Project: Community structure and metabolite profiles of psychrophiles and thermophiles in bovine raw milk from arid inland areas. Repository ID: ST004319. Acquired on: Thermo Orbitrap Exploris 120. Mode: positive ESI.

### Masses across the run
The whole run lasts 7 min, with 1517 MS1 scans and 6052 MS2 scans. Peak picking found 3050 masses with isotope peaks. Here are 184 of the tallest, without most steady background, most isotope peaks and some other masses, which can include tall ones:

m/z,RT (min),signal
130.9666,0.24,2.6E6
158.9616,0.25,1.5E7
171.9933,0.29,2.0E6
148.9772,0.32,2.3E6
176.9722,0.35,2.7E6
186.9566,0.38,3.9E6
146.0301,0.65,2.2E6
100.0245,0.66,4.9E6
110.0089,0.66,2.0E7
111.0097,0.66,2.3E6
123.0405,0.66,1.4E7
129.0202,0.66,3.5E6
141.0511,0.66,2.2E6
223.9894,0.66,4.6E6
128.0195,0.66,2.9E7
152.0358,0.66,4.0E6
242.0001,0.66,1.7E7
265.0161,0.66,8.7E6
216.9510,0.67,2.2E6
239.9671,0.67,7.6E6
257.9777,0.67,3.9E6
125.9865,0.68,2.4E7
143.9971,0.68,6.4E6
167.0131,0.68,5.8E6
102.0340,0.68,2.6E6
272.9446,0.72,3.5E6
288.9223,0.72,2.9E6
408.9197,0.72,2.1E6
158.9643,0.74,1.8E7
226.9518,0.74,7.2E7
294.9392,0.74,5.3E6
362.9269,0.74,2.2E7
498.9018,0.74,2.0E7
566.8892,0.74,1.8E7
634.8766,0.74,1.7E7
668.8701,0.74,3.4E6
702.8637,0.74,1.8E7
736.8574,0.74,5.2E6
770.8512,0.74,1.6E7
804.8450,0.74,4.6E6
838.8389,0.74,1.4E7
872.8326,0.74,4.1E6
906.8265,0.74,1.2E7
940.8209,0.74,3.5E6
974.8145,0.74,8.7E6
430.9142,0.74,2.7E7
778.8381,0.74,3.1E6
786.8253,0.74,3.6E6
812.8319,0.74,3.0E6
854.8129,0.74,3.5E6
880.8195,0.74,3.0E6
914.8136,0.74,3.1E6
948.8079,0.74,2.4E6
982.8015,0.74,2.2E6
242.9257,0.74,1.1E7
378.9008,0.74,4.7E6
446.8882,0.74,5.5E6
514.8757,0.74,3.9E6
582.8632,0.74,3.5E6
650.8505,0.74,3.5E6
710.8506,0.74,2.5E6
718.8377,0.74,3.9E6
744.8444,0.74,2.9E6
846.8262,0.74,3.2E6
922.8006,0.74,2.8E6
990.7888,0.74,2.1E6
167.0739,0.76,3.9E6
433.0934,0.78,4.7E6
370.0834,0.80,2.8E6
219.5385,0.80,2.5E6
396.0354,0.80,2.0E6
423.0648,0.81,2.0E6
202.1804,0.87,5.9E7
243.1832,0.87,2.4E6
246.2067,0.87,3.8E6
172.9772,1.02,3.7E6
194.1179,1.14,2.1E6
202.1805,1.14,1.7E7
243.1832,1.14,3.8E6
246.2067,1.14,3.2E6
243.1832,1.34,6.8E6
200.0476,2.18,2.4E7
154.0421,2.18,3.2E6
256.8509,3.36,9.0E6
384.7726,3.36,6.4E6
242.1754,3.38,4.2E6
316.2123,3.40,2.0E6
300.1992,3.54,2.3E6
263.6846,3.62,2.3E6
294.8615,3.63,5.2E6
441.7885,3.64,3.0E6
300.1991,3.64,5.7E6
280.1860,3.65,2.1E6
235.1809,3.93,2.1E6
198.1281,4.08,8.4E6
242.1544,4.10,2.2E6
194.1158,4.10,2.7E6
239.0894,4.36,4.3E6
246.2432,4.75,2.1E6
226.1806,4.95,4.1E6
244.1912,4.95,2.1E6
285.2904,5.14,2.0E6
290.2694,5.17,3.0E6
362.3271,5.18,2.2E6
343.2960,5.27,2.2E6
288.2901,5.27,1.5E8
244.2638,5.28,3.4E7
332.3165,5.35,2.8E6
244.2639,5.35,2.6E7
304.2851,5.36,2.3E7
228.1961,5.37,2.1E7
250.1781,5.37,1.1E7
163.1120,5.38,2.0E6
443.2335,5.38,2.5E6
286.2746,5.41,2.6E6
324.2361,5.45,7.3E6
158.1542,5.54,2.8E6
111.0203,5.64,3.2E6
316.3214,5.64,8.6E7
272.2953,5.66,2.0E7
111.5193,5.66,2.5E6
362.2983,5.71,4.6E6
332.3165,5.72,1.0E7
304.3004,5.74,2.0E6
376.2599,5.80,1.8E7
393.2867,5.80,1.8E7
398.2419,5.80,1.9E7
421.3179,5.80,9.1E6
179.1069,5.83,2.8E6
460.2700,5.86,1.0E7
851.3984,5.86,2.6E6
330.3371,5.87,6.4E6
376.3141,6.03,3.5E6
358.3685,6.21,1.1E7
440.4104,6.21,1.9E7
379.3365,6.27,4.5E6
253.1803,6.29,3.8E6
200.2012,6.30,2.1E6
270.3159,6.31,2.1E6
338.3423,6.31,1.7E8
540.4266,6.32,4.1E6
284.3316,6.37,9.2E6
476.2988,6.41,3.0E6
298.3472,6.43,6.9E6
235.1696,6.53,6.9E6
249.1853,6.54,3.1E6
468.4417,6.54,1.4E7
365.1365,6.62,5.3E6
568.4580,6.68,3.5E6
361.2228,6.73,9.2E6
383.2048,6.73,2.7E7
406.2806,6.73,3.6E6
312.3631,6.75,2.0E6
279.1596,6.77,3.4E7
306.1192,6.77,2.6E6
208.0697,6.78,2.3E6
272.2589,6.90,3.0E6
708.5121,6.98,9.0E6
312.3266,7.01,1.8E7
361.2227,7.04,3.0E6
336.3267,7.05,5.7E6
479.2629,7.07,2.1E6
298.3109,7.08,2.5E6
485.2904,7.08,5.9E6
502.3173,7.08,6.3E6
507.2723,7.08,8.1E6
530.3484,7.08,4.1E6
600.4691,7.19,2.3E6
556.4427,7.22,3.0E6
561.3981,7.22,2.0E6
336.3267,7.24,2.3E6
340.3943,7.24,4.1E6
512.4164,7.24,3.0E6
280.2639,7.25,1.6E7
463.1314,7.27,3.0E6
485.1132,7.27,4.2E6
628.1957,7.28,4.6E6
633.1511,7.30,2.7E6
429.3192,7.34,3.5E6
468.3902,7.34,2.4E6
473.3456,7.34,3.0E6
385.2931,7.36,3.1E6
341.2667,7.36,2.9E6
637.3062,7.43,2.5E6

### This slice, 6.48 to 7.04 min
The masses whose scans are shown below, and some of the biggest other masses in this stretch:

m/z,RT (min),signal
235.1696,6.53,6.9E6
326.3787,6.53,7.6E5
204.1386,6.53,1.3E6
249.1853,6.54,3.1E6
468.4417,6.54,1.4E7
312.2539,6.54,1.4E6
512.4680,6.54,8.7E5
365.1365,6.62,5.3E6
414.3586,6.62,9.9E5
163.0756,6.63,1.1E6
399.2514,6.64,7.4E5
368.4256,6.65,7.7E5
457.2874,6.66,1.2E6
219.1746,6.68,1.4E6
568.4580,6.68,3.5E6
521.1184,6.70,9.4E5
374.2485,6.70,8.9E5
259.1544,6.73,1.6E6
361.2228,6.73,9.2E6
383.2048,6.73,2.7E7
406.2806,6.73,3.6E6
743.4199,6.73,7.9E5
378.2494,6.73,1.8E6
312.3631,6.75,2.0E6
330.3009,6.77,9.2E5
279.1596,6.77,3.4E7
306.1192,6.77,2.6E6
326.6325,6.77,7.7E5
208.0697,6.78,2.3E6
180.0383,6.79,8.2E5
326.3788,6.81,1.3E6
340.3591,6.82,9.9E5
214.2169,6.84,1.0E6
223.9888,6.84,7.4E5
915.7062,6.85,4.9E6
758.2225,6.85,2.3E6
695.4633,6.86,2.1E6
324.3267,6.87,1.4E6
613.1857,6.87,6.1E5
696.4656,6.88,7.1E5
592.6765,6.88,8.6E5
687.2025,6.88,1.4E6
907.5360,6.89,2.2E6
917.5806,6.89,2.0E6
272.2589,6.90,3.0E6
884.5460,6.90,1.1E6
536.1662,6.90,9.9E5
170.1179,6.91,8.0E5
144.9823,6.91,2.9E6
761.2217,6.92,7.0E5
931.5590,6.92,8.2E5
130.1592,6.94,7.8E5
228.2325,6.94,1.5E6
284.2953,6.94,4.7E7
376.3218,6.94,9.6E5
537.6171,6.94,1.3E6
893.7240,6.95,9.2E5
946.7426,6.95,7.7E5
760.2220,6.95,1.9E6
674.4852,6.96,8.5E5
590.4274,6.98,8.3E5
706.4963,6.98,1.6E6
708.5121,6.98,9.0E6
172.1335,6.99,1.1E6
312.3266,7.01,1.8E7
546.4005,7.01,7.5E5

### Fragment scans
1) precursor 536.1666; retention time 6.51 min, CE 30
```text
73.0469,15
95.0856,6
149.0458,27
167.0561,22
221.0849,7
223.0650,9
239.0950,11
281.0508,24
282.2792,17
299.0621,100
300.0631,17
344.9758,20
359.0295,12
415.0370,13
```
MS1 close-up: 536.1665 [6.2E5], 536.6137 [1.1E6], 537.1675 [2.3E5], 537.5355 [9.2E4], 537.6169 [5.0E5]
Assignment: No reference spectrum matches. Formula: undetermined. Fragments with one fitting formula: 149.0458 C6H5N4O+, 95.0856 C7H11+. The spectrum may be mixed.

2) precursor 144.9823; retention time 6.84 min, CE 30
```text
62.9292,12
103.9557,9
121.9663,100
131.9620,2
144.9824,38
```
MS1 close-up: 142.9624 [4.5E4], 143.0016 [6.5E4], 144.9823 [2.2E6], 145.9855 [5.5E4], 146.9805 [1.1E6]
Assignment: Reads as inorganic or metal-containing ion. (p = 0.80)

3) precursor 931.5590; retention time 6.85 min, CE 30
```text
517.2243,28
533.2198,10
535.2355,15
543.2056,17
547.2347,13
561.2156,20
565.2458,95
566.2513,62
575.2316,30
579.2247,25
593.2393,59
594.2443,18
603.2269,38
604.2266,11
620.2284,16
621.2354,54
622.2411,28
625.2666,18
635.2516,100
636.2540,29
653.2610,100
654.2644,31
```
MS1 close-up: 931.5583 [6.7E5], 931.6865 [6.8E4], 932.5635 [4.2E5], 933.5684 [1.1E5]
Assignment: Tentative composition C56H75N4O8+. (p = 0.54).
Chance of each structure for C56H74N4O8 [M+H]+: C=CC1=C(C)C2=NC1=CC1=NC(=C(CC)C1=CO)C=C1N=C3C(=C1C)C(=O)OC(OC)(C(=O)OC)C3=C1NC(=C2)C(C)C1CCC(=O)OCC=C(C)CCCC(C)CCCC(C)CCCC(C)C 0.16 | C=CC1=C(C)C2=NC1=CC1=NC(=C(CC)C1=CO)C=C1N=C(C(C(=O)OC)=C1C)C(C(=O)C(=O)OC)=C1NC(=C2)C(C)C1CCC(=O)OCC=C(C)CCCC(C)CCCC(C)CCCC(C)C 0.13 | something else 0.71

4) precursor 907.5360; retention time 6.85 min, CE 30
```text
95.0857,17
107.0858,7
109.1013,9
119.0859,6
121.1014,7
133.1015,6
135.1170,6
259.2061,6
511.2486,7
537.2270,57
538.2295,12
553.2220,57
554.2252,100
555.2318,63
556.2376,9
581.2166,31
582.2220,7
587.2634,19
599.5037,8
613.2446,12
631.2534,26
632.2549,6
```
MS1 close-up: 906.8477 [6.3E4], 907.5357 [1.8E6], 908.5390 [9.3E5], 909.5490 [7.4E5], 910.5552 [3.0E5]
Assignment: Tentative composition C55H72N4NaO6+. (p = 0.82) Likely class: Tetrapyrroles and derivatives. This ion alone may not settle the call.

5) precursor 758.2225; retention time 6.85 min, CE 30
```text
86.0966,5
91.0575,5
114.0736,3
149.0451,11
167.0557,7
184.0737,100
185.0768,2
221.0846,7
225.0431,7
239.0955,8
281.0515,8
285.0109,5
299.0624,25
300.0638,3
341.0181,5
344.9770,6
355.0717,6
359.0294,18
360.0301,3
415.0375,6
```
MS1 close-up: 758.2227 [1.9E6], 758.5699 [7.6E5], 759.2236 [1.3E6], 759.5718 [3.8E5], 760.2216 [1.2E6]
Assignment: Reads as siloxane background ion. (p = 0.95)

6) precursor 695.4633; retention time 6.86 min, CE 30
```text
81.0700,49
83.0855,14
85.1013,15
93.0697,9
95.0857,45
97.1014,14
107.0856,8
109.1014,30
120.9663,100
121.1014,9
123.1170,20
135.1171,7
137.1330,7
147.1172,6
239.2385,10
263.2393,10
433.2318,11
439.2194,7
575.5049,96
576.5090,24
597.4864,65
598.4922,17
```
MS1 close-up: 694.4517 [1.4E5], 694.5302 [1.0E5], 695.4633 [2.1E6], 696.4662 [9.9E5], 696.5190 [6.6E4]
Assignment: The ion is C37H69NaO8P+.

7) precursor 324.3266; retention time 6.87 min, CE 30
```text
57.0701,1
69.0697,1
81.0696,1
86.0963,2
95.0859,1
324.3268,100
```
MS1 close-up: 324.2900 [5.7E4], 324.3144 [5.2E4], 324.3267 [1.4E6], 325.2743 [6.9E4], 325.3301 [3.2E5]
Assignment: [M+H]+ of C21H41NO; a weak lead is 1-piperidin-1-ylhexadecan-1-one, CCCCCCCCCCCCCCCC(=O)N1CCCCC1 or something close to it. (p = 0.63)

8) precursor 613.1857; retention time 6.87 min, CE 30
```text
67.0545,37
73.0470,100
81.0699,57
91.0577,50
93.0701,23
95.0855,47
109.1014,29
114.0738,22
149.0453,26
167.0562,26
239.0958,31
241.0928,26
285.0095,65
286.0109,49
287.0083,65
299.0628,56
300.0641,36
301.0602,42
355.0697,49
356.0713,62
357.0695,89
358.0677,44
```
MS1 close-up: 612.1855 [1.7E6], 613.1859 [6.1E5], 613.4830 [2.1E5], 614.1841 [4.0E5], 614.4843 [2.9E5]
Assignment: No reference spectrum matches. Formula: undetermined. Fragments with one fitting formula: 167.0562 C6H7N4O2+, 109.1014 C8H13+, 95.0855 C7H11+, 81.0699 C6H9+, 67.0545 C5H7+.

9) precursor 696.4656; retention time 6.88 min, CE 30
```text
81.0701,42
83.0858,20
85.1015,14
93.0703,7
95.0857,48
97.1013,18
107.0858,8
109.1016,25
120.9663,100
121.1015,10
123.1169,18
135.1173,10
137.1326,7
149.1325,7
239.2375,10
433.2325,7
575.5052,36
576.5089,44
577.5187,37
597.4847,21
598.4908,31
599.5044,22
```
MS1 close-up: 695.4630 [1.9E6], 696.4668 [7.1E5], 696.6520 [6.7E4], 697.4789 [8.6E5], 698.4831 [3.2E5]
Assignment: The ion is C37H69NaO8P+. What was isolated is the M+1 isotope of that ion. (p = 0.95)

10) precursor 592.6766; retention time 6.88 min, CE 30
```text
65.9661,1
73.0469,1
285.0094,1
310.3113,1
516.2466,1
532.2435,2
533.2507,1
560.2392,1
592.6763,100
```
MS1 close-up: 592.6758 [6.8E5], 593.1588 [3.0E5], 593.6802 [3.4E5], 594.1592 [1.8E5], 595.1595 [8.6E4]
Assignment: Reads as siloxane background ion. This scan alone may not settle the call. (p = 0.93)

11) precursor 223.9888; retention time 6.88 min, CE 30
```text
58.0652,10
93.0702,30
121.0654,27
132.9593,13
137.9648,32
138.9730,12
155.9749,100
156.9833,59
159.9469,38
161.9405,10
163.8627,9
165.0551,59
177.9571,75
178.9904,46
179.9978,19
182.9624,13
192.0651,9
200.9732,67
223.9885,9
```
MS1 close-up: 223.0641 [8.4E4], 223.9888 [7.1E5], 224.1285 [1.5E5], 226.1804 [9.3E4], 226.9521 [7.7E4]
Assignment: Reads as inorganic or metal-containing ion. (p = 0.80)

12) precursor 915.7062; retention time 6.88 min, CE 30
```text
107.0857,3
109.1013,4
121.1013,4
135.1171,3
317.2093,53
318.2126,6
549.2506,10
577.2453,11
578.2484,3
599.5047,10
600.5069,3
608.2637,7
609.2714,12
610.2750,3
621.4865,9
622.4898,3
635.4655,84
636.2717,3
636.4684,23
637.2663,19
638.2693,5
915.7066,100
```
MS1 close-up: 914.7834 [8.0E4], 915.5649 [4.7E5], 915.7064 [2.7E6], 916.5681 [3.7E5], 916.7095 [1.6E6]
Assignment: Tentative composition C57H96NaO7+. (p = 0.68)

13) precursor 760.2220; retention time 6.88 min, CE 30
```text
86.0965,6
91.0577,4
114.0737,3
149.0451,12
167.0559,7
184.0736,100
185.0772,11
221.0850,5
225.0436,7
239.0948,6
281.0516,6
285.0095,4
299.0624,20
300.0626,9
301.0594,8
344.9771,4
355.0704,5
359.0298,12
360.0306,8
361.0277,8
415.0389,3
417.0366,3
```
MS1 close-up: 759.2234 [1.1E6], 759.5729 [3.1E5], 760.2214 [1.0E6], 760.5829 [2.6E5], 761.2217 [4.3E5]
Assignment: Reads as siloxane background ion. (p = 0.95)

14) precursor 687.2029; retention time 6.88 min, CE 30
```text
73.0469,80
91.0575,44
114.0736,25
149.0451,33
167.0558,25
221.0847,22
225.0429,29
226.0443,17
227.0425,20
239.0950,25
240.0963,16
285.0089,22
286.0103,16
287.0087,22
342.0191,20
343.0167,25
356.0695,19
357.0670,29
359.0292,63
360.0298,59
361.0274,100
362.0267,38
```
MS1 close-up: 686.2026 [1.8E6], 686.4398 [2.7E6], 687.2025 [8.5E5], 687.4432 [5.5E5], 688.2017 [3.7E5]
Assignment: Reads as siloxane background ion. (p = 0.95) The spectrum may be mixed.

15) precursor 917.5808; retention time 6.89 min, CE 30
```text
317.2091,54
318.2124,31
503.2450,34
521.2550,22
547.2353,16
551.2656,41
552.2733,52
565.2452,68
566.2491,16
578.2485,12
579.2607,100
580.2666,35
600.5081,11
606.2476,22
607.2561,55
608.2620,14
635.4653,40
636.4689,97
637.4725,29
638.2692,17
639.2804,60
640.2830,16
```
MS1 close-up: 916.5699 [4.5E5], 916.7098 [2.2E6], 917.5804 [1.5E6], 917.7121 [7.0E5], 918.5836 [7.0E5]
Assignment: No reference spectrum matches. Formula: undetermined.

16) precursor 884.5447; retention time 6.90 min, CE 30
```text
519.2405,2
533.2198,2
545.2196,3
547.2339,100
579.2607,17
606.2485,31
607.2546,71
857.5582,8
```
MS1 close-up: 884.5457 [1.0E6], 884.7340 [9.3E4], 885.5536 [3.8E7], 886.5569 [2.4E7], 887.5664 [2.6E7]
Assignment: [M+H]+ of C55H70N4O6; a weak lead is C=CC1=C(C=O)c2cc3[nH]c(cc4nc(c5c6[nH]c(cc1n2)c(C)c6C(=O)C5C(=O)OC)C(CCC(=O)OCC=C(C)CCCC(C)CCCC(C)CCCC(C)C)C4C)c(C)c3C=C or something close to it. What was isolated is the M+1 isotope of that ion. (p = 0.51)

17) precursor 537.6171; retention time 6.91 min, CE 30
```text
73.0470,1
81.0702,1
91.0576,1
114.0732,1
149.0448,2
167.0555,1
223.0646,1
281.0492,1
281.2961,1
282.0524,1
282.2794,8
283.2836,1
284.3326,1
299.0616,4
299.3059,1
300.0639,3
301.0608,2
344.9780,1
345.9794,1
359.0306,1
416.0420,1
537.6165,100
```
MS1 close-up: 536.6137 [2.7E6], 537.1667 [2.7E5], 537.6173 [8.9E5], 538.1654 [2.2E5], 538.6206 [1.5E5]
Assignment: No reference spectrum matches. Formula: undetermined. Fragments with one fitting formula: 149.0448 C5H9O5+, 81.0702 C6H9+.

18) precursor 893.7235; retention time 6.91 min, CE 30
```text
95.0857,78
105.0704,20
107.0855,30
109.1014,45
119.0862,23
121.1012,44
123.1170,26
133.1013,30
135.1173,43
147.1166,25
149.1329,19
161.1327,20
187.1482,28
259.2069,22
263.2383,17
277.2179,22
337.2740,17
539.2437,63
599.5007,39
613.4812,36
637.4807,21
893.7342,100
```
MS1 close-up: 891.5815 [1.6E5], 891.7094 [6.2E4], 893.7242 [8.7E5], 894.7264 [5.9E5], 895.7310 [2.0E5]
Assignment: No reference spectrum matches. Formula: undetermined. Fragments with one fitting formula: 135.1173 C10H15+, 133.1013 C10H13+, 121.1012 C9H13+, 109.1014 C8H13+, 95.0857 C7H11+.

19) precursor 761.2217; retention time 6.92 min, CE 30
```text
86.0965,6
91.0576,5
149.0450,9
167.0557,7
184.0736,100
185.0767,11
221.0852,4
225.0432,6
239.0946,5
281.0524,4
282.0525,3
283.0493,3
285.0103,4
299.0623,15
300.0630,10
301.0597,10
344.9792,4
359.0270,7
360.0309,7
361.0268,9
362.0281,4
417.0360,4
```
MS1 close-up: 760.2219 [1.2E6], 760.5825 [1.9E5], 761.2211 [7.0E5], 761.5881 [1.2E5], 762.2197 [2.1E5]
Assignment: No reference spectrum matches. Formula: undetermined. Fragments with one fitting formula: 149.0450 C5H9O5+, 86.0965 C5H12N+.

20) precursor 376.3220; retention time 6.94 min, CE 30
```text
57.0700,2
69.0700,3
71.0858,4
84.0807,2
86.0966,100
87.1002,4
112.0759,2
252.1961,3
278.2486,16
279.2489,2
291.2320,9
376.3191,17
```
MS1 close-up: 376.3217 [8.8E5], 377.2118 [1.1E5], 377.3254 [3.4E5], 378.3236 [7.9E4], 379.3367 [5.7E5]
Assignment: Likely formula C24H41NO2 ([M+H]+, ion C24H42NO2+). (p = 0.85)

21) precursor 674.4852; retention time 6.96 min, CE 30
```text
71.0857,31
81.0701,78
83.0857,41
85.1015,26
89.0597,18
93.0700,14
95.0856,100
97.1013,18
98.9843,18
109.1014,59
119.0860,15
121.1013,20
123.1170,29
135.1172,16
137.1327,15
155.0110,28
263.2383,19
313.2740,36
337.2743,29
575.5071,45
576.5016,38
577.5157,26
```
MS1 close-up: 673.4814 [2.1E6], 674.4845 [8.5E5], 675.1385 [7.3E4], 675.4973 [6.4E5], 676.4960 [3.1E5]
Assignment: Probably PA 34:2, C37H69O8P, as [M+H]+. What was isolated is the M+1 isotope of that ion. (p = 0.87)

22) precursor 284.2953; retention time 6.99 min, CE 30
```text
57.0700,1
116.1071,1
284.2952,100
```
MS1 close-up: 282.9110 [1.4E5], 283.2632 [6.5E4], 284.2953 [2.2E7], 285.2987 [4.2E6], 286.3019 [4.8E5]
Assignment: Likely formula C18H37NO ([M+H]+, ion C18H38NO+). This scan alone may not settle the call. (p = 0.93)

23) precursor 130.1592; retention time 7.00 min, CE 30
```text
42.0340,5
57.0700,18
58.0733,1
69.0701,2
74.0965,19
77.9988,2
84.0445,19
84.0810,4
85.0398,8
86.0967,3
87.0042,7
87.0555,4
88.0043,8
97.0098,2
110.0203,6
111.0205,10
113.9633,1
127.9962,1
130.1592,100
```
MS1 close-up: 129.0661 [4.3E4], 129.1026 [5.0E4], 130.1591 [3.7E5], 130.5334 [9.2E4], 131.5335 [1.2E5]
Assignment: The ion is C8H20N+.

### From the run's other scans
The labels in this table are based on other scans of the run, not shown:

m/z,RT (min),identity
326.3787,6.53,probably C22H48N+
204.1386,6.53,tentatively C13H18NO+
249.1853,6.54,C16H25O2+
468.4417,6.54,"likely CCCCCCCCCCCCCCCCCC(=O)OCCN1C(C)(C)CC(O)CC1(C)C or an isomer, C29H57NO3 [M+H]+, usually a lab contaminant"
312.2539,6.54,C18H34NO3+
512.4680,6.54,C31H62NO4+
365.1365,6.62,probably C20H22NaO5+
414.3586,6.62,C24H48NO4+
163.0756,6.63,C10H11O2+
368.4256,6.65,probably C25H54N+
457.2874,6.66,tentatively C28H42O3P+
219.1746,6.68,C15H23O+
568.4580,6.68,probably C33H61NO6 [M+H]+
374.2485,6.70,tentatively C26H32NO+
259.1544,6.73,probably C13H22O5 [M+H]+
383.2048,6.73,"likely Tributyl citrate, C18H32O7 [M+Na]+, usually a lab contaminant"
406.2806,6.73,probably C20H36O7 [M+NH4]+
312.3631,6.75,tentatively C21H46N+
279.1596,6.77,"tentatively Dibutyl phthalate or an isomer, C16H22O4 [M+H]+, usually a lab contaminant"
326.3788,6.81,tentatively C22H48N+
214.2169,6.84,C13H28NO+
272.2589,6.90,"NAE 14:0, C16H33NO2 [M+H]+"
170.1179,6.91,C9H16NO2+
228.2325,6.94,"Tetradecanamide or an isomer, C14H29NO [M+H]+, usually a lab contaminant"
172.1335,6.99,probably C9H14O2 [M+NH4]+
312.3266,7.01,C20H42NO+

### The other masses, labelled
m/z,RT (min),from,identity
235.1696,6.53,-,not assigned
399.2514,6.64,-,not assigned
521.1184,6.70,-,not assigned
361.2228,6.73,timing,"probably [M+H]+ of the molecule that gives 383.2048 (likely Tributyl citrate), usually a lab contaminant"
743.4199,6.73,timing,"probably [2M+Na]+ of the molecule that gives 383.2048 (likely Tributyl citrate), usually a lab contaminant"
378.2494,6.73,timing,"probably [M+NH4]+ of the molecule that gives 383.2048 (likely Tributyl citrate), usually a lab contaminant"
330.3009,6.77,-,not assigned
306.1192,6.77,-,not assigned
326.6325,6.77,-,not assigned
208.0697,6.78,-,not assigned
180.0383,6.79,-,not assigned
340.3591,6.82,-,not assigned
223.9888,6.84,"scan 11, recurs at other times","probably an inorganic or metal-containing ion (perhaps background, or a peak's tail)"
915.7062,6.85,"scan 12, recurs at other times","tentatively C57H96NaO7+ (perhaps background, or a peak's tail)"
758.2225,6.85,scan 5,probably a siloxane background ion
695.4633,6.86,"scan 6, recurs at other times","probably C37H69NaO8P+ (perhaps background, or a peak's tail)"
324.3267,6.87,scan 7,"tentatively 1-piperidin-1-ylhexadecan-1-one or an isomer, C21H41NO [M+H]+"
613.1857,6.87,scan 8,not assigned
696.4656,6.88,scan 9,perhaps an isotope peak of C37H69NaO8P+
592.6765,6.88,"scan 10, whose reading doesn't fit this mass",not assigned
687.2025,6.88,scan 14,probably a siloxane background ion
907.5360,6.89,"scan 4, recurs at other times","tentatively C55H72N4NaO6+ (perhaps background, or a peak's tail)"
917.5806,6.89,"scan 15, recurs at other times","not assigned (perhaps background, or a peak's tail)"
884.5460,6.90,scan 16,perhaps an isotope peak of C55H71N4O6+
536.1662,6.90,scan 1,not assigned
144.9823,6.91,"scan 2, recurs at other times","probably an inorganic or metal-containing ion (perhaps background, or a peak's tail)"
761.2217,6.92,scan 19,not assigned
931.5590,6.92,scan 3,tentatively C56H75N4O8+
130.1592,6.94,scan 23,probably C8H20N+
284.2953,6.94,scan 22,probably C18H37NO [M+H]+
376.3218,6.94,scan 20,probably C24H41NO2 [M+H]+
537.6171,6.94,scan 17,not assigned
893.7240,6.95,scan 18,not assigned
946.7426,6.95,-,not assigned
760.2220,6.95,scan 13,probably a siloxane background ion
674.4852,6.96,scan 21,perhaps an isotope peak of C37H70O8P+
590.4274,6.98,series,"probably a PEG-type polymer or detergent, one of a series 44.026 Da apart in neutral mass"
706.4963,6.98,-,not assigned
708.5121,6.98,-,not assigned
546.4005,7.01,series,"probably a PEG-type polymer or detergent, one of a series 44.026 Da apart in neutral mass"

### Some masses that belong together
- At 6.73 min, 4 masses probably come from one molecule, likely Tributyl citrate (C18H32O7), usually a lab contaminant: 383.2048 [M+Na]+, 361.2228 [M+H]+, 378.2494 [M+NH4]+ and 743.4199 [2M+Na]+.